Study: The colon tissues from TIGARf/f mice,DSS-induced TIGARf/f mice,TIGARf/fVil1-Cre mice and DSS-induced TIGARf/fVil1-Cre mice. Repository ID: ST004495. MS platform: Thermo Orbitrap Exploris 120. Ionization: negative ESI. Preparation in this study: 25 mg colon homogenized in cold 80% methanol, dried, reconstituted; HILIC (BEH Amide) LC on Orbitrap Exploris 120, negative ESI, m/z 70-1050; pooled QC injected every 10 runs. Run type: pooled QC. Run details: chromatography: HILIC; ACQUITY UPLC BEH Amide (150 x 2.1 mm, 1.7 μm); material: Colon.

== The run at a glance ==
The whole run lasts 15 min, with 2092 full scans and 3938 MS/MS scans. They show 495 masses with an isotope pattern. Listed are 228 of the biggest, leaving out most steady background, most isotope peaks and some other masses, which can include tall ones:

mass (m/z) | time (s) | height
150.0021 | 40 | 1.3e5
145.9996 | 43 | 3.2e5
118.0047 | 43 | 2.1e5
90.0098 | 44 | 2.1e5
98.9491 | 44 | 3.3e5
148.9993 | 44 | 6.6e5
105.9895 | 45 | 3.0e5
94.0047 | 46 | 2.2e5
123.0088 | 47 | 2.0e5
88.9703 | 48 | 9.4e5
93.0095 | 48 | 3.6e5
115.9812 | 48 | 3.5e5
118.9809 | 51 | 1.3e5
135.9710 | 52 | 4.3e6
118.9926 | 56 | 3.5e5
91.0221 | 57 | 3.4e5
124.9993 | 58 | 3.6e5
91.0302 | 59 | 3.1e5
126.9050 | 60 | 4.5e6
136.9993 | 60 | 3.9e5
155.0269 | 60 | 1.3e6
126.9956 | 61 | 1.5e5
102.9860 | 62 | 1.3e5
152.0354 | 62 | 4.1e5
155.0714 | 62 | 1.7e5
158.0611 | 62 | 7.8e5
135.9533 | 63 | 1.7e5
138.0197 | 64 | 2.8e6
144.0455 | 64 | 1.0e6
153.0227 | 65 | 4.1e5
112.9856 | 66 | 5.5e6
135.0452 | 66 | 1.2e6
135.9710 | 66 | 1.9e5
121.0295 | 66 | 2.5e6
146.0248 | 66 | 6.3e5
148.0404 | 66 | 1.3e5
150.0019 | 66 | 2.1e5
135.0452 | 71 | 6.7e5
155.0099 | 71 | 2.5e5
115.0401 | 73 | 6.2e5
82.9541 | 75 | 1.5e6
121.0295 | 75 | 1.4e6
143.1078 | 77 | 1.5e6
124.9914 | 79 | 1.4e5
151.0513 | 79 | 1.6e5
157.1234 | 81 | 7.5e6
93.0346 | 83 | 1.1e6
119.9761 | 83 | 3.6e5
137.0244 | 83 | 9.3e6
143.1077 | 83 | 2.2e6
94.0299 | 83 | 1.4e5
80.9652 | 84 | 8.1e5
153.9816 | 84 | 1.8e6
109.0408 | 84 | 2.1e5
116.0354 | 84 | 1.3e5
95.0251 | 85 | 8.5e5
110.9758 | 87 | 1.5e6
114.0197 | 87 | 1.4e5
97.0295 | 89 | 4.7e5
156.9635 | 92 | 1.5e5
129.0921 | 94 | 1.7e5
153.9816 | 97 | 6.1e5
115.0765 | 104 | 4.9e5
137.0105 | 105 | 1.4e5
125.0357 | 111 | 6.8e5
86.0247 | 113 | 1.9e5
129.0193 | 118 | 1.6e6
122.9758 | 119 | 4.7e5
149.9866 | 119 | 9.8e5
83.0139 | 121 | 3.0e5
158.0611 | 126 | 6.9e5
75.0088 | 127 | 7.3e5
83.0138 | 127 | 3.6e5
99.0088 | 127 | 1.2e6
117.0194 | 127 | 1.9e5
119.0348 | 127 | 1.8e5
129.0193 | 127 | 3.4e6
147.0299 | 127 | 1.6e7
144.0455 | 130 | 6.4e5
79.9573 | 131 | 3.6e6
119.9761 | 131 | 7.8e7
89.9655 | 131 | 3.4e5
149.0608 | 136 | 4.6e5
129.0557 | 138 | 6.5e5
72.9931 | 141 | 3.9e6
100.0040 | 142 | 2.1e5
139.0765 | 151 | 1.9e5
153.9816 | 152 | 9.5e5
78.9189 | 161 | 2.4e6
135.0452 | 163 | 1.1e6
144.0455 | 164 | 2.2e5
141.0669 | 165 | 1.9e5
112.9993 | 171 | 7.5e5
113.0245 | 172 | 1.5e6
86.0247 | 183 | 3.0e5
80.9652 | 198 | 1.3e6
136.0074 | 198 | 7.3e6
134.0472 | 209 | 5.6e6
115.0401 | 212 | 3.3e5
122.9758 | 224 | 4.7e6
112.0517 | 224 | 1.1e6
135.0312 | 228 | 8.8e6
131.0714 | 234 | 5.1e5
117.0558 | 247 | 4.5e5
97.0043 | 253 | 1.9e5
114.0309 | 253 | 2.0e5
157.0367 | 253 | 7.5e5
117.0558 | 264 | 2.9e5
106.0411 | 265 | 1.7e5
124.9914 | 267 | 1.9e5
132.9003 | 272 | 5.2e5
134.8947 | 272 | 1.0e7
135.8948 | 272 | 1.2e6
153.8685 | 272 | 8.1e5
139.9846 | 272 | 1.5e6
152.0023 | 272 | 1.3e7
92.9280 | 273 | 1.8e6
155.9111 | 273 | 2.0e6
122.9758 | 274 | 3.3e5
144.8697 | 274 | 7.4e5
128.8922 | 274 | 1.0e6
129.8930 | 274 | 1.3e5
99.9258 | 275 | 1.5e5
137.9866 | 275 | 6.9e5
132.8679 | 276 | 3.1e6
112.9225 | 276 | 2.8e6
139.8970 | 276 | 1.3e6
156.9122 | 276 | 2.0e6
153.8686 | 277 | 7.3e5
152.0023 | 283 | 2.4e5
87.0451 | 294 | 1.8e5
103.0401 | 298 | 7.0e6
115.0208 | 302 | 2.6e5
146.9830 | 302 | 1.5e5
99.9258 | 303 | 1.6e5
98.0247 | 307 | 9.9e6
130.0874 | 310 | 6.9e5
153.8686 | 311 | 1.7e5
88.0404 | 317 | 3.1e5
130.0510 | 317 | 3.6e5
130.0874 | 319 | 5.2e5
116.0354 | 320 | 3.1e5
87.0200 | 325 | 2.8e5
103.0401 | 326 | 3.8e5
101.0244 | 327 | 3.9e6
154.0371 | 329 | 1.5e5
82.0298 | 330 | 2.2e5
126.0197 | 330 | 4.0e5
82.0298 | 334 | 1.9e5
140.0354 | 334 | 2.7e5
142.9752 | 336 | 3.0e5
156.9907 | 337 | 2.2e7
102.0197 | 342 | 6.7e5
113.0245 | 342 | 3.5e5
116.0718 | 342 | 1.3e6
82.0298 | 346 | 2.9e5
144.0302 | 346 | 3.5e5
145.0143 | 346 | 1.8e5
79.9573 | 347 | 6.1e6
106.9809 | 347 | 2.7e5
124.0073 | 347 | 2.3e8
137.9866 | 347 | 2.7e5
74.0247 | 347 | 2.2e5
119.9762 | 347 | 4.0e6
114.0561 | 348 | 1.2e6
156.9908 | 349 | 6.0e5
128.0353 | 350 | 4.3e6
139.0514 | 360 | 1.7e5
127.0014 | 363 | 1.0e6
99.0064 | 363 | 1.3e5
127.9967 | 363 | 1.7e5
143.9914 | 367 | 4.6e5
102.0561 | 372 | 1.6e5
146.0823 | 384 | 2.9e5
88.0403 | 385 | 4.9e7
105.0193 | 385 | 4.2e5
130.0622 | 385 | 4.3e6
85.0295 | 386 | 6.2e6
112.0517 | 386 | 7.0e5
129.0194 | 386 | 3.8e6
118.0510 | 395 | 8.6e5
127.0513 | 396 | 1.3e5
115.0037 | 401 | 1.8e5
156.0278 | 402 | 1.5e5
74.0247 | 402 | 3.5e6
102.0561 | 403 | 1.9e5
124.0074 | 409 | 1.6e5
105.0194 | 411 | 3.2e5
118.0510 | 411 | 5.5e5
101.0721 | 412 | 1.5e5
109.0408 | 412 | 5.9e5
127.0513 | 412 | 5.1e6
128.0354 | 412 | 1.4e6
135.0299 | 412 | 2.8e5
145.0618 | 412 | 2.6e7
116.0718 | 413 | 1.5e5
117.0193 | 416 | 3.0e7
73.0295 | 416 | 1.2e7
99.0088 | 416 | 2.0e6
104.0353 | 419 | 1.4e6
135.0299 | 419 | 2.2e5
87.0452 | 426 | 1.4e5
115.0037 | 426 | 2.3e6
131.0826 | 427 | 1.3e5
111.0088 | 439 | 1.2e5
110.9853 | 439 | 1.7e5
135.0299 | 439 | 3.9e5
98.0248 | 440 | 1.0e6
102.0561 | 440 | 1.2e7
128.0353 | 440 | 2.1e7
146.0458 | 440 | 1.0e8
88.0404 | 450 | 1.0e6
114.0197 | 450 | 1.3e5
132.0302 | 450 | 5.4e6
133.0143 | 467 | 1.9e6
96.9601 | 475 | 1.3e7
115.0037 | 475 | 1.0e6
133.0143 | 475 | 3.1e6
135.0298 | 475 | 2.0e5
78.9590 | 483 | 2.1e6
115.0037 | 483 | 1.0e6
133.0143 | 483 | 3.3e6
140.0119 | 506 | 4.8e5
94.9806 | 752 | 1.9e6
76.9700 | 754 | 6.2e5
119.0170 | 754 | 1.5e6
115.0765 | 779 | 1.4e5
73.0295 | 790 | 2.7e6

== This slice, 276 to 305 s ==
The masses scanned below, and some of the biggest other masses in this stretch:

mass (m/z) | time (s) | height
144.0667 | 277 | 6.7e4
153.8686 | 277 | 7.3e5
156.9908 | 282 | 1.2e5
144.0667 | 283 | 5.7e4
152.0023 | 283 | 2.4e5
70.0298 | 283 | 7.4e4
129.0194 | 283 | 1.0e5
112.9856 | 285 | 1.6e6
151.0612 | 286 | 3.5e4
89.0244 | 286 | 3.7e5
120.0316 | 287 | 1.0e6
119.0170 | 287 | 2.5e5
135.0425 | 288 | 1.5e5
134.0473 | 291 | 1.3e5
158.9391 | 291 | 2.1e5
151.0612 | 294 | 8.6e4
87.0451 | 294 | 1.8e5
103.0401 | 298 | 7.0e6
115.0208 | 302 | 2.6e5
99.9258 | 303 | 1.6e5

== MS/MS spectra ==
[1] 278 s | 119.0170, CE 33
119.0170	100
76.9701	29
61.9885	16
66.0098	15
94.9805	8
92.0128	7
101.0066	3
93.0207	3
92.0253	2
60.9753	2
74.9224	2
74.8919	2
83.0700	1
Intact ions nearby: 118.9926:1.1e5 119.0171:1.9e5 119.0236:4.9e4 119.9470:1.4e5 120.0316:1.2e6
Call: Precursor loses C3H6 to 76.9701. The spectrum may be mixed.

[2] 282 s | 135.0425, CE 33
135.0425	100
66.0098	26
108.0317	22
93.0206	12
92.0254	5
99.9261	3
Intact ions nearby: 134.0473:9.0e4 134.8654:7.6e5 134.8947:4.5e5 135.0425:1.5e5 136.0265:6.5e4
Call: Likely formula C4H4N6 ([M-H]-, ion C4H3N6-).
Chance of each structure for C4H4N6 [M-H]-:
[1,2,4]triazolo[1,5-a][1,3,5]triazin-7-amine, Nc1ncnc2ncnn12, p=0.05
4,6-diamino-1,3,5-triazine-2-carbonitrile, N#Cc1nc(N)nc(N)n1, p=0.05
N=c1nc2nc[nH]nc-2[nH]1 (in silico), p=0.03
something else, p=0.87

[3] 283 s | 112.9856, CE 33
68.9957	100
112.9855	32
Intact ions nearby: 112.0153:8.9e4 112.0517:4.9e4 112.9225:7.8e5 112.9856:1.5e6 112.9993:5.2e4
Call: [M-H]- of C2HF3O2, probably Trifluoroacetic acid, O=C(O)C(F)(F)F. Likely class: Carboxylic acids and derivatives. This scan alone may not settle the call.
Peak assignments:
68.9957 CF3- (loss of CO2)
112.9855 C2F3O2- (precursor)
Chance of each structure for C2HF3O2 [M-H]-:
Trifluoroacetic acid, O=C(O)C(F)(F)F, p=0.77
something else, p=0.23

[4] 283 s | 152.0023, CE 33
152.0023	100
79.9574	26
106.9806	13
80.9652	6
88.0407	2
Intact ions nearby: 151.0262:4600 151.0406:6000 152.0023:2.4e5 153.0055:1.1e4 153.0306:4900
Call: Likely formula C3H7NO4S ([M-H]-, ion C3H6NO4S-). Likely class: Organic sulfonic acids and derivatives.
Peak assignments:
80.9652 HO3S- (loss of C3H5NO)
88.0407 C3H6NO2- (loss of O2S)
106.9806 C2H3O3S- (loss of CH3NO)
152.0023 C3H6NO4S- (precursor)
Chance of each structure for C3H7NO4S [M-H]-:
2-formamidoethanesulfonic acid, O=CNCCS(=O)(=O)O (in silico), p=0.19
something else, p=0.81

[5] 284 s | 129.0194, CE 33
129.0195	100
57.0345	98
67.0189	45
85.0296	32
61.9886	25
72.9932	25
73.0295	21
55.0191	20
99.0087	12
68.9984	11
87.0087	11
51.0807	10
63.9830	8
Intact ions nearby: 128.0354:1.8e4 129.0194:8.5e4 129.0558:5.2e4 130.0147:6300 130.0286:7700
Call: Composition C5H5O4-; not identified further.
Peak assignments:
55.0191 C3H3O- (loss of C2H2O3)
57.0345 C3H5O- (loss of C2O3)
67.0189 C4H3O- (loss of CH2O3)
68.9984 C3HO2- (loss of C2H4O2)
72.9932 C2HO3- (loss of C3H4O)
73.0295 C3H5O2- (loss of C2O2)
85.0296 C4H5O2- (loss of CO2)
87.0087 C3H3O3- (loss of C2H2O)
99.0087 C4H3O3- (loss of CH2O)
129.0195 C5H5O4- (precursor)

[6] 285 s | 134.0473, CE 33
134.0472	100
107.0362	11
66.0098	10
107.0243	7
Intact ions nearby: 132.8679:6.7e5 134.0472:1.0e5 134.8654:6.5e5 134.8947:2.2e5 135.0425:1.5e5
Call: Composition C5H4N5-; not identified further.
Peak assignments:
107.0362 C4H3N4- (loss of HCN)
134.0472 C5H4N5- (precursor)

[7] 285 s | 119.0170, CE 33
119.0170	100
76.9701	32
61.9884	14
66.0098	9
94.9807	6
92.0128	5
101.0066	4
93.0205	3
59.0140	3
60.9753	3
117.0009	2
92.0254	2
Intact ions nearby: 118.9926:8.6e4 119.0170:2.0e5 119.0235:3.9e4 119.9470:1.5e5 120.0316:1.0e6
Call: Precursor loses H2O to 101.0066, C3H6 to 76.9701. Small ions: 59.0140 C2H3O2-.

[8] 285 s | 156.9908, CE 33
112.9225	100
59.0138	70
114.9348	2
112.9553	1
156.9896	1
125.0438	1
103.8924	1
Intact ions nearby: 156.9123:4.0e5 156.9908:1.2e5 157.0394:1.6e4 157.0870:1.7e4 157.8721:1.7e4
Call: Precursor loses H3PO4 to 59.0138. Small ions: 59.0138 C2H3O2-. The spectrum may be mixed.

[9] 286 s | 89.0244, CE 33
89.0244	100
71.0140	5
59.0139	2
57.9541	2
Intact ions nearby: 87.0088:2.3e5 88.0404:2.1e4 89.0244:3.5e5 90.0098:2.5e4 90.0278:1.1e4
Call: Likely formula C3H6O3 ([M-H]-, ion C3H5O3-).
Peak assignments:
59.0139 C2H3O2- (loss of CH2O)
71.0140 C3H3O2- (loss of H2O)
89.0244 C3H5O3- (precursor)
Chance of each structure for C3H6O3 [M-H]-:
2-(hydroxymethyl)oxiran-2-ol, OCC1(O)CO1, p=0.19
Dihydroxyacetone, O=C(CO)CO, p=0.13
Methoxyacetic acid, COCC(=O)O, p=0.07
Glyceraldehyde, O=CC(O)CO, p=0.05
something else, p=0.56

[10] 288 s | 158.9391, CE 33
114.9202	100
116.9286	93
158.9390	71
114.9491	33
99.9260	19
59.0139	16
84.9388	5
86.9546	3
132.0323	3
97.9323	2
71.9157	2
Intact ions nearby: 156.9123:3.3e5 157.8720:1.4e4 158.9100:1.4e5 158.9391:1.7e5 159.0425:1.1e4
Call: Likely inorganic or metal-containing ion. The spectrum may be mixed.

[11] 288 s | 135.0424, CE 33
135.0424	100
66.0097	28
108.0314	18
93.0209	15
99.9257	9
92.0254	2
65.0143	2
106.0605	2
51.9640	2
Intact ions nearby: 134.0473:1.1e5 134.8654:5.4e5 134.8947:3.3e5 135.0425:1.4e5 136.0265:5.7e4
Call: Likely formula C4H4N6 ([M-H]-, ion C4H3N6-).

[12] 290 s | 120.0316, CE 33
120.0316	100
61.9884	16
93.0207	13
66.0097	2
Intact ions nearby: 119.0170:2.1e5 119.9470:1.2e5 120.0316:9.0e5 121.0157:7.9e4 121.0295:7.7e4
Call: Composition C4H2N5-; not identified further.

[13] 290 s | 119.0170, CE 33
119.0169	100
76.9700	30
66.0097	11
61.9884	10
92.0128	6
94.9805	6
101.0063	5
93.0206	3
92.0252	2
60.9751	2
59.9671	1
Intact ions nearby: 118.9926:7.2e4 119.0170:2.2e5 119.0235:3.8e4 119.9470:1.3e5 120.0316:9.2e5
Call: Precursor loses H2O to 101.0063, C3H6 to 76.9700.

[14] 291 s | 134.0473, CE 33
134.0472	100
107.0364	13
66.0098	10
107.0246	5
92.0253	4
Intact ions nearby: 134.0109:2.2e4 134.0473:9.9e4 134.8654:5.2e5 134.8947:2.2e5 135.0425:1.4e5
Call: Composition C5H4N5-; not identified further.
Peak assignments:
92.0253 C4H2N3- (loss of CH2N2)
107.0364 C4H3N4- (loss of HCN)
134.0472 C5H4N5- (precursor)

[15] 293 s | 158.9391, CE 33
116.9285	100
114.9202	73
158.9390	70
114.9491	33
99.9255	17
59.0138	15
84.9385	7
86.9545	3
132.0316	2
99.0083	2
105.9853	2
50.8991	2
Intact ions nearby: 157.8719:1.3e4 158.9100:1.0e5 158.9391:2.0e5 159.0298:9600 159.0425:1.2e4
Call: Likely inorganic or metal-containing ion.

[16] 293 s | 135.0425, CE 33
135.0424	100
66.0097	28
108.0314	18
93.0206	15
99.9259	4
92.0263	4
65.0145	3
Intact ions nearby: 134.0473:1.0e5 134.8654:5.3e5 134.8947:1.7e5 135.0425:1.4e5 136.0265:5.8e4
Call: Likely formula C4H4N6 ([M-H]-, ion C4H3N6-).

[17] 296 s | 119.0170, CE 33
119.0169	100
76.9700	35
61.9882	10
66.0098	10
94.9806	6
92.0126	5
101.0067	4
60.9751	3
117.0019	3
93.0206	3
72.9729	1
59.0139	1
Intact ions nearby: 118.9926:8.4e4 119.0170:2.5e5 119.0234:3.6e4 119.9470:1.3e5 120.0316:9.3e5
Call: Precursor loses H2O to 101.0067, C3H6 to 76.9700.

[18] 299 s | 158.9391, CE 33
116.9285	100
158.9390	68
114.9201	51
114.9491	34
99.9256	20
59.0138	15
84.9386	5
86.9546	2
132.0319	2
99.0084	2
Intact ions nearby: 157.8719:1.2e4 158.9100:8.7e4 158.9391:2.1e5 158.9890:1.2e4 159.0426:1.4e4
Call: Likely inorganic or metal-containing ion.

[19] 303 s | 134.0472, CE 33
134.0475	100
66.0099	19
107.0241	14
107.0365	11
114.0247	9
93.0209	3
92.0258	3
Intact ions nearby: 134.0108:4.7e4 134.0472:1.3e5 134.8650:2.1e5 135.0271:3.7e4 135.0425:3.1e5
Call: Composition C5H4N5-; not identified further.
Peak assignments:
92.0258 C4H2N3- (loss of CH2N2)
107.0365 C4H3N4- (loss of HCN)
134.0475 C5H4N5- (precursor)

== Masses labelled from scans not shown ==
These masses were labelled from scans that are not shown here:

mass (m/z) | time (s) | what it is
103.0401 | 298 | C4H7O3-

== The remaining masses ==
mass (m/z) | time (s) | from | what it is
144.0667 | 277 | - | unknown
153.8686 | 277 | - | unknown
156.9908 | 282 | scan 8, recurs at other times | unknown (perhaps background, or a peak's tail)
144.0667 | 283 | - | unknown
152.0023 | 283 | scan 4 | probably C3H7NO4S [M-H]-
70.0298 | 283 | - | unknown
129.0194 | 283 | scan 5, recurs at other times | C5H5O4- (perhaps background, or a peak's tail)
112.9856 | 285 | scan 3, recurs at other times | likely Trifluoroacetic acid, C2HF3O2 [M-H]-, usually a lab contaminant (perhaps background, or a peak's tail)
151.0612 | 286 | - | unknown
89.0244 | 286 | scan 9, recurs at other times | probably C3H6O3 [M-H]- (perhaps background, or a peak's tail)
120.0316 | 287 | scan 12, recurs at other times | probably C4H2N5- (perhaps background, or a peak's tail)
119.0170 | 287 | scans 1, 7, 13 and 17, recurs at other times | unknown (perhaps background, or a peak's tail)
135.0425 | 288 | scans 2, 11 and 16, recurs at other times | probably C4H4N6 [M-H]- (perhaps background, or a peak's tail)
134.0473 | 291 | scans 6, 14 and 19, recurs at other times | C5H4N5- (perhaps background, or a peak's tail)
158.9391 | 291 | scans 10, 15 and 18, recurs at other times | probably an inorganic or metal-containing ion (perhaps background, or a peak's tail)
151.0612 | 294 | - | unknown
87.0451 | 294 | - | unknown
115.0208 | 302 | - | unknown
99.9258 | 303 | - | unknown